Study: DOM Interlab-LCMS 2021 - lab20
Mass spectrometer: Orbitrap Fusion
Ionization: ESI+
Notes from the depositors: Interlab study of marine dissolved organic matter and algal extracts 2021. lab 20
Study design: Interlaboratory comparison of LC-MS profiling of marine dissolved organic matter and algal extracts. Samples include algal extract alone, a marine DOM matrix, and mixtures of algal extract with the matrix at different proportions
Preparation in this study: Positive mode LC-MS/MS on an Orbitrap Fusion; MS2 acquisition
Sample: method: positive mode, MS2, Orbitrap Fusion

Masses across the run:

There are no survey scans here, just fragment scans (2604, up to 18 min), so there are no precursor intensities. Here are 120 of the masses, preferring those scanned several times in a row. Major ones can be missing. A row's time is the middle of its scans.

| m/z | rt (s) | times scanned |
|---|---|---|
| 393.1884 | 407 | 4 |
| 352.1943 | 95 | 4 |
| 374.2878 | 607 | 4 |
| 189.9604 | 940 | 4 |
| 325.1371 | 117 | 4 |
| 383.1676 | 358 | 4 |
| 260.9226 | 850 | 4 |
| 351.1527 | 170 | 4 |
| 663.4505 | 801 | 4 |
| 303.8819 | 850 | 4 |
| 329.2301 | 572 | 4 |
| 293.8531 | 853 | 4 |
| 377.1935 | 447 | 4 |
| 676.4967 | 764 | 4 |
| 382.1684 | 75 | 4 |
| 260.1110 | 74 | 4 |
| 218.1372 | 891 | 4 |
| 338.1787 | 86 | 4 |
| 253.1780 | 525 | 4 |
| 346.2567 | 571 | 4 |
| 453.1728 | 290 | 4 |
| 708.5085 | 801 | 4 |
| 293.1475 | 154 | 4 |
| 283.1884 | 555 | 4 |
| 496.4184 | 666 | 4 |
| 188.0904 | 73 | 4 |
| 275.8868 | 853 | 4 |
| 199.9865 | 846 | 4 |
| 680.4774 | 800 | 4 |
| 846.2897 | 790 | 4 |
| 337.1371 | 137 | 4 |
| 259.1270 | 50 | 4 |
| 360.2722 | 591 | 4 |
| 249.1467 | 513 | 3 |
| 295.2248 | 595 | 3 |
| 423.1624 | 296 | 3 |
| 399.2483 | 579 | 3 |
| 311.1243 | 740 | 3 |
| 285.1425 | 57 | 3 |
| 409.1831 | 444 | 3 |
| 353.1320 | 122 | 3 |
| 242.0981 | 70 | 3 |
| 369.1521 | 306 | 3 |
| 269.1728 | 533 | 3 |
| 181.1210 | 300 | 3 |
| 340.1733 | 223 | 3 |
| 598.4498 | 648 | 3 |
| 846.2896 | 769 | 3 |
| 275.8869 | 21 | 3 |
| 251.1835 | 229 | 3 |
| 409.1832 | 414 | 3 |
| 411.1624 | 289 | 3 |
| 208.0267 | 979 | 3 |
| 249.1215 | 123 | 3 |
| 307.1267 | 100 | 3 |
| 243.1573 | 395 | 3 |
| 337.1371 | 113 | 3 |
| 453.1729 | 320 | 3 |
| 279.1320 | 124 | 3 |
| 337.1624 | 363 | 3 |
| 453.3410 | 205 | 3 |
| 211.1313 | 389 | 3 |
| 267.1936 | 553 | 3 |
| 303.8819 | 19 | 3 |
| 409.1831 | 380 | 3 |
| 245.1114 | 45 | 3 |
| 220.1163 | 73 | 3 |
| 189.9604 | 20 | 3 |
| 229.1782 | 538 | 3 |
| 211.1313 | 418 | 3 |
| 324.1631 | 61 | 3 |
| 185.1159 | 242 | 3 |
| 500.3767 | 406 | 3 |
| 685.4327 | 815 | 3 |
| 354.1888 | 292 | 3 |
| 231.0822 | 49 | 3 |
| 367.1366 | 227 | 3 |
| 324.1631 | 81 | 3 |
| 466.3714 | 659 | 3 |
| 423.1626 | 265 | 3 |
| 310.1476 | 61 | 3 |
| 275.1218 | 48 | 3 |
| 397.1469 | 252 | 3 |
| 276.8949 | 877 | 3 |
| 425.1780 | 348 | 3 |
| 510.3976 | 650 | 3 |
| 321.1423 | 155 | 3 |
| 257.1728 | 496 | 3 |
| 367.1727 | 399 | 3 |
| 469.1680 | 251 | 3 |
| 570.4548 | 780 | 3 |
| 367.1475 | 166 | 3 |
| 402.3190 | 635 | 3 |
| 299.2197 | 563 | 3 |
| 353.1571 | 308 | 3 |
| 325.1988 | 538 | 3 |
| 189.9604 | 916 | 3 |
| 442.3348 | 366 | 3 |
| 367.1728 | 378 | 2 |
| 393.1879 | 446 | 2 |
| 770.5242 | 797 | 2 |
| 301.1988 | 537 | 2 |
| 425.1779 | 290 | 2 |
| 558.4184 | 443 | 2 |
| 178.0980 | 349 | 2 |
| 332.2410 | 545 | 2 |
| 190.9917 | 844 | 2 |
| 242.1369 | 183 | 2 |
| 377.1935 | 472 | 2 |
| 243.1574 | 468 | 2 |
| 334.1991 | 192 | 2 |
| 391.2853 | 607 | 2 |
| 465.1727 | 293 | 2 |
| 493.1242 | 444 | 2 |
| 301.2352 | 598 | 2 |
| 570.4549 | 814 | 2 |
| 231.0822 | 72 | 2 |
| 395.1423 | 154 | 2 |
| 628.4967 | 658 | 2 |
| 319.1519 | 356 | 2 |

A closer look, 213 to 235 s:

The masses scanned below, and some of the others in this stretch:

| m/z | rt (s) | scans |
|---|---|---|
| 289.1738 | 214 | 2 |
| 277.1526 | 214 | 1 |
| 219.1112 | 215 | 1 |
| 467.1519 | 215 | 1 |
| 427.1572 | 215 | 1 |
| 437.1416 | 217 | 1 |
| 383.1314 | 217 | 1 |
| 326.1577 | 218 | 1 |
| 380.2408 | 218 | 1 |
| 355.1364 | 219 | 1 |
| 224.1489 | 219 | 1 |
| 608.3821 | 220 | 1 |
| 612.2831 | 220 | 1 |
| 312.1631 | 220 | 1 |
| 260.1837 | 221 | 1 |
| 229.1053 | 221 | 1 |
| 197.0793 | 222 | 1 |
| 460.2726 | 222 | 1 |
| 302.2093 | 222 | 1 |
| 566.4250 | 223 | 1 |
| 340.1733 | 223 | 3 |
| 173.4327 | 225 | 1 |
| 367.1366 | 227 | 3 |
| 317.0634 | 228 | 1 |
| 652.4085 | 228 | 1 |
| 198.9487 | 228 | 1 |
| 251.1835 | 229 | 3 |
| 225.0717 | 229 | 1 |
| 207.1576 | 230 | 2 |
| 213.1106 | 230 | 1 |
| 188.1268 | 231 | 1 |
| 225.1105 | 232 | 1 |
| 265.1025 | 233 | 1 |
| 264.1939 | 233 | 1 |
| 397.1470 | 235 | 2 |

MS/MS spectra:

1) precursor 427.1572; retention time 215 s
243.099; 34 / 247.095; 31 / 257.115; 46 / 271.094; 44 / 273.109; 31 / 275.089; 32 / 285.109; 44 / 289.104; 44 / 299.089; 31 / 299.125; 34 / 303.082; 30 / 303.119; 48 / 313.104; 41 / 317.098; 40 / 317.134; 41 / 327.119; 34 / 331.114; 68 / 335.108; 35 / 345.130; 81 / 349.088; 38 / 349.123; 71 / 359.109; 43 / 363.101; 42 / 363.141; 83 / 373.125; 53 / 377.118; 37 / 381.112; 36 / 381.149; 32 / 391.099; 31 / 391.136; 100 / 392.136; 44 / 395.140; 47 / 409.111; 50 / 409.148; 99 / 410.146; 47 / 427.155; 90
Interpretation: Tentative composition C20H27O10+. Another ion of the same compound would help confirm this.
Fragment ions: 427.155 = precursor; 391.136 = C20H23O8+ (2 H2O lost); 373.125 = C20H21O7+ (3 H2O lost); 363.141 = C19H23O7+ (CH2O2 + H2O lost); 359.109 = C19H19O7+; 349.088 = C17H17O8+; 345.130 = C19H21O6+; 331.114 = C18H19O6+; 327.119 = C19H19O5+; 313.104 = C18H17O5+; 303.119 = C17H19O5+; 299.125 = C18H19O4+; 299.089 = C17H15O5+; 289.104 = C16H17O5+; 285.109 = C17H17O4+; 275.089 = C15H15O5+; 273.109 = C16H17O4+; 257.115 = C16H17O3+; 247.095 = C14H15O4+; 243.099 = C15H15O3+

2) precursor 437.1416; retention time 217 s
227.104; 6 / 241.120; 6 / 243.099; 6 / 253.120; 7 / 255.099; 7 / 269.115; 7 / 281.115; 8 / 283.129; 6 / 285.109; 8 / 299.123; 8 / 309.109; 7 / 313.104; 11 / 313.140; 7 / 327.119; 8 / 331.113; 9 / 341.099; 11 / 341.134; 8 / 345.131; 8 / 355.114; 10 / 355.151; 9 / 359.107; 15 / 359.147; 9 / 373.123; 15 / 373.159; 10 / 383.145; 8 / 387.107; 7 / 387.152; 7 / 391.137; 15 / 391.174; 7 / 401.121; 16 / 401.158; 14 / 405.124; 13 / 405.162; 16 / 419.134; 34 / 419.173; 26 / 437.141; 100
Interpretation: C21H25O10+; most likely C21H24O10 as [M+H]+. No structure assigned.

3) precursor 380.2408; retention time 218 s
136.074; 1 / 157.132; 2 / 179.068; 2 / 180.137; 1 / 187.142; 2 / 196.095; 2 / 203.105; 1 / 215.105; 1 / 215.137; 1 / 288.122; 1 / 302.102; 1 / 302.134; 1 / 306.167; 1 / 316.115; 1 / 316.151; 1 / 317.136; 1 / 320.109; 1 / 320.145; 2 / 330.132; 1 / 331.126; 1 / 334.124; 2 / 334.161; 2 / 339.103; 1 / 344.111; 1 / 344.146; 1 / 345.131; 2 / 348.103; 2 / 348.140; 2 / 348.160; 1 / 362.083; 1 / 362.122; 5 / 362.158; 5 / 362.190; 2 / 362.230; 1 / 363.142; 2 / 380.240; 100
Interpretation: Mass differences fit H2O to 362.230. Low-mass fragments fit 157.132 C8H17N2O+, 136.074 C8H10NO+. Possible markers: 136.074 (tyrosine immonium). No confident formula. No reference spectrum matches.

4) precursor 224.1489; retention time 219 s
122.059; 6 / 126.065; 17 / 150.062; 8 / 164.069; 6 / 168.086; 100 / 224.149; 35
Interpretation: C10H18N5O+; most likely C10H17N5O as [M+H]+. No structure assigned.
Ranked candidates for C10H17N5O [M+H]+: CC(C)(C)Nc1nc(NC2CC2)nc(=O)[nH]1 (0.27); C=CCOc1nc(N)nc(NC(C)(C)C)n1 (in silico) (0.04); none of these (0.69)
Fragment ions: 224.149 = precursor; 168.086 = C6H10N5O+ (C4H8 lost); 126.065 = C5H8N3O+ (C5H10N2 lost); 122.059 = C7H8NO+

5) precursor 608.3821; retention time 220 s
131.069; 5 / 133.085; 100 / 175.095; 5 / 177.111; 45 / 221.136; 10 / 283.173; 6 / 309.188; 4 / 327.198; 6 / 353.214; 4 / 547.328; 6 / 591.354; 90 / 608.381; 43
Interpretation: Likely HO-PEG13-OH, OCCOCCOCCOCCOCCOCCOCCOCCOCCOCCOCCOCCOCCO (C26H54O14, [M+NH4]+). Likely class: Organooxygen compounds.
Ranked candidates for C26H54O14 [M+NH4]+: HO-PEG13-OH, OCCOCCOCCOCCOCCOCCOCCOCCOCCOCCOCCOCCOCCO (0.83); none of these (0.17)
Fragment ions: 608.381 = precursor; 591.354 = C26H55O14+ (NH3 lost); 547.328 = C24H51O13+ (*OCCOCCOCCOCCOCCOCCOCCOCCOCCOCCOCCOCCO); 327.198 = C14H31O8+ (*OCCOCCOCCOCCOCCOCCOCCO); 309.188 = C14H29O7+ (*CCOCCOCCOCCOCCOCCOCCO); 283.173 = C12H27O7+ (*OCCOCCOCCOCCOCCOCCO); 221.136 = C10H21O5+ (*CCOCCOCCOCCOCCO); 177.111 = C8H17O4+ (*CCOCCOCCOCCO); 175.095 = C8H15O4+; 133.085 = C6H13O3+ (*CCOCCOCCO); 131.069 = C6H11O3+

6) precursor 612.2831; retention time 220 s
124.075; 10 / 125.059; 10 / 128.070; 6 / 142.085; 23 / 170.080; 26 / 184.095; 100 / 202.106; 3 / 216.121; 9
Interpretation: Tentative composition C26H46NO15+.
Fragment ions: 216.121 = C10H18NO4+; 184.095 = C9H14NO3+; 170.080 = C8H12NO3+; 142.085 = C7H12NO2+; 128.070 = C6H10NO2+; 125.059 = C7H9O2+; 124.075 = C7H10NO+

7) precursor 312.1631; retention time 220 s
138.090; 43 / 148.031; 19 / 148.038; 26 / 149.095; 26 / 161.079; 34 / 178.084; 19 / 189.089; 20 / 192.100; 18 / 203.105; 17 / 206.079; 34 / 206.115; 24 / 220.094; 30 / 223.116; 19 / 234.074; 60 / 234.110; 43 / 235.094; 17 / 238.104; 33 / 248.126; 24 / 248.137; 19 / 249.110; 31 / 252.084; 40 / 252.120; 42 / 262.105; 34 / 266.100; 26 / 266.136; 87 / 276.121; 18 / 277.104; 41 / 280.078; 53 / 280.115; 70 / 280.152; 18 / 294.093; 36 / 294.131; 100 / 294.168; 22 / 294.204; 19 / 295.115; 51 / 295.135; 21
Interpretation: Tentative composition C12H26NO8+. This spectrum alone may not be enough to confirm it.

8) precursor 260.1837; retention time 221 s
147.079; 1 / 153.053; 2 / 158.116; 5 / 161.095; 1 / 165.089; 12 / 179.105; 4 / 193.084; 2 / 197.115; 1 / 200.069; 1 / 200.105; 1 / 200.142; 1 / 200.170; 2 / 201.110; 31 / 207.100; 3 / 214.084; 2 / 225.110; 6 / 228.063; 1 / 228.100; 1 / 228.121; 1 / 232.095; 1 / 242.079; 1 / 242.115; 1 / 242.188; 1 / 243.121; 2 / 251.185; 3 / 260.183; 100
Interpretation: Tentative composition C13H26NO4+.
Fragment ions: 260.183 = precursor; 201.110 = C10H17O4+ (C3H9N lost); 197.115 = C11H17O3+; 179.105 = C11H15O2+; 165.089 = C10H13O2+; 158.116 = C8H16NO2+; 147.079 = C10H11O+

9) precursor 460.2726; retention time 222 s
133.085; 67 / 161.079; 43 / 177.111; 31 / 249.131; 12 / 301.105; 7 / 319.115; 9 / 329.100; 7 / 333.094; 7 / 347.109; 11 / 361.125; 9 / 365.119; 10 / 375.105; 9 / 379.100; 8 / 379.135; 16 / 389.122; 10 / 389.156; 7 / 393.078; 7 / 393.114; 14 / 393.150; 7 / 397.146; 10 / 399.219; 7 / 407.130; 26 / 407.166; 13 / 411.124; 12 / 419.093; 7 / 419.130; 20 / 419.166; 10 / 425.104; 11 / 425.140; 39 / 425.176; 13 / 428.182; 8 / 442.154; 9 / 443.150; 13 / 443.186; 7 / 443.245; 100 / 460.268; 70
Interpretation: Mass differences fit NH3 to 443.245. Low-mass fragments fit 161.079 C7H13O4+, 133.085 C6H13O3+. Possible markers: 133.085 (polyethylene glycol unit). No confident formula. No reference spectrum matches.

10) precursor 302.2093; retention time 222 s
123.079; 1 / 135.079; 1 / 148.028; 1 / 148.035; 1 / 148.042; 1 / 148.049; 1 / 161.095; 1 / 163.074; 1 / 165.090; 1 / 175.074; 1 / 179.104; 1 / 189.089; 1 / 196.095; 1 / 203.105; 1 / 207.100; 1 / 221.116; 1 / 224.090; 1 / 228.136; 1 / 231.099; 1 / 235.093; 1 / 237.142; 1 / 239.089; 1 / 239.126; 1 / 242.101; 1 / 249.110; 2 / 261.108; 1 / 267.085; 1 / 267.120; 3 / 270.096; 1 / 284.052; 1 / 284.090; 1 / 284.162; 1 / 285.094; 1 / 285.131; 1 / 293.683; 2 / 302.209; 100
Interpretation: Low-mass fragments fit 165.090 C10H13O2+, 135.079 C9H11O+, 123.079 C8H11O+. No confident formula. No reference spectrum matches.

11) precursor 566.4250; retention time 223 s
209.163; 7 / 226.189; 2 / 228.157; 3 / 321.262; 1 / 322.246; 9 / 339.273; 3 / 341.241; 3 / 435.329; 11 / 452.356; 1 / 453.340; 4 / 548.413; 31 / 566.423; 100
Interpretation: C30H56N5O5+; most likely C30H55N5O5 as [M+H]+. No structure assigned.
Ranked candidates for C30H55N5O5 [M+H]+: O=C1CCCCCNC(=O)CCCCCNC(=O)CCCCCNC(=O)CCCCCNC(=O)CCCCCN1 (0.45); none of these (0.55)
Fragment ions: 566.423 = precursor; 548.413 = C30H54N5O4+ (H2O lost); 453.340 = C24H45N4O4+; 452.356 = C24H46N5O3+; 435.329 = C24H43N4O3+; 341.241 = C18H33N2O4+; 339.273 = C18H35N4O2+; 322.246 = C18H32N3O2+; 228.157 = C12H22NO3+; 226.189 = C12H24N3O+; 209.163 = C12H21N2O+

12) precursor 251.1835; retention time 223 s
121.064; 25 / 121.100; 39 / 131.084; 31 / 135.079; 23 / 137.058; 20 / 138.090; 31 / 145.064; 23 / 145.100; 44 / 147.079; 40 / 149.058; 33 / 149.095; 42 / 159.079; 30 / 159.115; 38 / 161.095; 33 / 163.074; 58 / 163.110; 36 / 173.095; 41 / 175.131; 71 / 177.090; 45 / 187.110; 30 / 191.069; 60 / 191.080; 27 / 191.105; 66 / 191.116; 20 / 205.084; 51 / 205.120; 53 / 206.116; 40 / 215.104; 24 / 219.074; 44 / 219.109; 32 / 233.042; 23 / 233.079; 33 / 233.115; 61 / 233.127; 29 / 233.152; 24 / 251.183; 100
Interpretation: Tentative composition C12H27O5+. This spectrum alone may not be enough to confirm it.

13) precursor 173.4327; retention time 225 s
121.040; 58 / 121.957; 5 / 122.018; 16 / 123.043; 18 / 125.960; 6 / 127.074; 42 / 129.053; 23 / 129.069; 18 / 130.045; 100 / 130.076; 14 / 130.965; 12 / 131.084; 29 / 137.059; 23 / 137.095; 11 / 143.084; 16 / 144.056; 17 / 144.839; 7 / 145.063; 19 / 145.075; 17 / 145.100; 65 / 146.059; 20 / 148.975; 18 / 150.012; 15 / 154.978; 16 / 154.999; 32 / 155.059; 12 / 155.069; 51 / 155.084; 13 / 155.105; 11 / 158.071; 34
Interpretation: No confident formula. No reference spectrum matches.

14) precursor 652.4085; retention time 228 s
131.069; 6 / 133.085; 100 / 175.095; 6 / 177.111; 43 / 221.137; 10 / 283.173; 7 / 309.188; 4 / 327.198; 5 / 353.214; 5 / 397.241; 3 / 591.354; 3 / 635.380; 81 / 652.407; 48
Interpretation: Likely HO-PEG14-OH, OCCOCCOCCOCCOCCOCCOCCOCCOCCOCCOCCOCCOCCOCCO (C28H58O15, [M+NH4]+). Likely class: Organooxygen compounds.
Ranked candidates for C28H58O15 [M+NH4]+: HO-PEG14-OH, OCCOCCOCCOCCOCCOCCOCCOCCOCCOCCOCCOCCOCCOCCO (0.78); none of these (0.22)
Fragment ions: 652.407 = precursor; 635.380 = C28H59O15+ (NH3 lost); 353.214 = C16H33O8+ (*CCOCCOCCOCCOCCOCCOCCOCCO); 327.198 = C14H31O8+ (*OCCOCCOCCOCCOCCOCCOCCO); 309.188 = C14H29O7+ (*CCOCCOCCOCCOCCOCCOCCO); 283.173 = C12H27O7+ (*OCCOCCOCCOCCOCCOCCO); 221.137 = C10H21O5+ (*CCOCCOCCOCCOCCO); 177.111 = C8H17O4+ (*CCOCCOCCOCCO); 175.095 = C8H15O4+; 133.085 = C6H13O3+ (*CCOCCOCCO); 131.069 = C6H11O3+

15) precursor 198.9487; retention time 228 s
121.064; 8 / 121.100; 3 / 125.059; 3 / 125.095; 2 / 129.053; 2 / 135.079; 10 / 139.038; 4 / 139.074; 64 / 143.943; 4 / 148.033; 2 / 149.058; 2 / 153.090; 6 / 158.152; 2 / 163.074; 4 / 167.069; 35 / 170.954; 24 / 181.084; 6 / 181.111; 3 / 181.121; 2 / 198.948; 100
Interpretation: Mass differences fit CO to 170.954. No confident formula. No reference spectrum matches.

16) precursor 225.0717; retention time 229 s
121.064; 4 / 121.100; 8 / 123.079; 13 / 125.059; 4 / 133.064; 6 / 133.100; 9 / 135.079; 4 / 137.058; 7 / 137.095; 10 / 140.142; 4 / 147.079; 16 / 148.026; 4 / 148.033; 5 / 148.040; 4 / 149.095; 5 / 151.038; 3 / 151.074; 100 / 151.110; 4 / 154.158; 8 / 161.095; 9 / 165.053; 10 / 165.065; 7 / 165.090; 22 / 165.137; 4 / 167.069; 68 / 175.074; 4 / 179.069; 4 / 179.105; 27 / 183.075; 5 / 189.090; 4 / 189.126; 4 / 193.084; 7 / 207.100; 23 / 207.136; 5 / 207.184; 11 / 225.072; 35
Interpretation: Tentative composition C9H14NaO5+. This spectrum alone may not be enough to confirm it.
Fragment ions: 225.072 = precursor; 167.069 = C9H11O3+; 165.053 = C9H9O3+; 151.074 = C9H11O2+; 137.058 = C8H9O2+; 133.064 = C9H9O+; 123.079 = C8H11O+; 121.064 = C8H9O+

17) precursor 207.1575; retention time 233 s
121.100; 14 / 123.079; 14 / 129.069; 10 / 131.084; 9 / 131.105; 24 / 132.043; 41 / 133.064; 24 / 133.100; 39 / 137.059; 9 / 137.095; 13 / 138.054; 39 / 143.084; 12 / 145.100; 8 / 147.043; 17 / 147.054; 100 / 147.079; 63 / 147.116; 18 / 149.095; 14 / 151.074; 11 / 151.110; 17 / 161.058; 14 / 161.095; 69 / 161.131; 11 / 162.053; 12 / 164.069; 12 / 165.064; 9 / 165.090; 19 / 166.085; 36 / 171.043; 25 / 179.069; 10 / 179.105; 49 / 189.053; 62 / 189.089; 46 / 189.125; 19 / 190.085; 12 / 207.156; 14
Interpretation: Tentative composition C10H23O4+. This spectrum alone may not be enough to confirm it. Some main peaks are unassigned, so the spectrum may be mixed.

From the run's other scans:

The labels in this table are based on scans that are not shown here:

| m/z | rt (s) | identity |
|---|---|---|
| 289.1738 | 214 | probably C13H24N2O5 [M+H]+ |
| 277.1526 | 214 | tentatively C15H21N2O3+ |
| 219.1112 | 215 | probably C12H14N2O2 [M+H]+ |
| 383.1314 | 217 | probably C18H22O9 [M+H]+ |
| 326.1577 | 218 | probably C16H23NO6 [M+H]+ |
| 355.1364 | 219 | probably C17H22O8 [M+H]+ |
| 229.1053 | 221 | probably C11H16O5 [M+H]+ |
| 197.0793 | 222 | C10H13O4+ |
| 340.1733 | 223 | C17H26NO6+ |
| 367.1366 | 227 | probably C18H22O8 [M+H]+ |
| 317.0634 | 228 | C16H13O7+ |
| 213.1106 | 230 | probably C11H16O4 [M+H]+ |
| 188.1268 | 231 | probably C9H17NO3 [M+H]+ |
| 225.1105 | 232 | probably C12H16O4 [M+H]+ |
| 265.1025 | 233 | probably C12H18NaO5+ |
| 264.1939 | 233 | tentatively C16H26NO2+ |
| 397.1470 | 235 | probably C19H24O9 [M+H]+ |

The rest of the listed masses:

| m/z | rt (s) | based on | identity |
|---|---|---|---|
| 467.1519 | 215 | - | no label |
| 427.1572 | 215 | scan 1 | tentatively C20H27O10+ |
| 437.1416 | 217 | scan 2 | probably C21H24O10 [M+H]+ |
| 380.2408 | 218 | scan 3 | no label |
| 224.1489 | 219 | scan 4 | probably C10H17N5O [M+H]+ |
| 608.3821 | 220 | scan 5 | likely HO-PEG13-OH, C26H54O14 [M+NH4]+, usually a lab contaminant |
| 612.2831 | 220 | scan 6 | tentatively C26H46NO15+ |
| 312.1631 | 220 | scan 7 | tentatively C12H26NO8+ |
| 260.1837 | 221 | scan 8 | tentatively C13H26NO4+ |
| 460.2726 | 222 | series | probably an ethoxylated polymer, one of a series 44.026 Da apart in neutral mass |
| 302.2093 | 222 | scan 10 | no label |
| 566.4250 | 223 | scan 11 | probably C30H55N5O5 [M+H]+ |
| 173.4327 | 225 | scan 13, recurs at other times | no label (perhaps background, or a peak's tail) |
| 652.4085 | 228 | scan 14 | likely HO-PEG14-OH, C28H58O15 [M+NH4]+, usually a lab contaminant |
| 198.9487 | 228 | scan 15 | no label |
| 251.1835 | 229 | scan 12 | tentatively C12H27O5+ |
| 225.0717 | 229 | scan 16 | tentatively C9H14NaO5+ |
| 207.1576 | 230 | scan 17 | tentatively C10H23O4+ (the spectrum may be mixed) |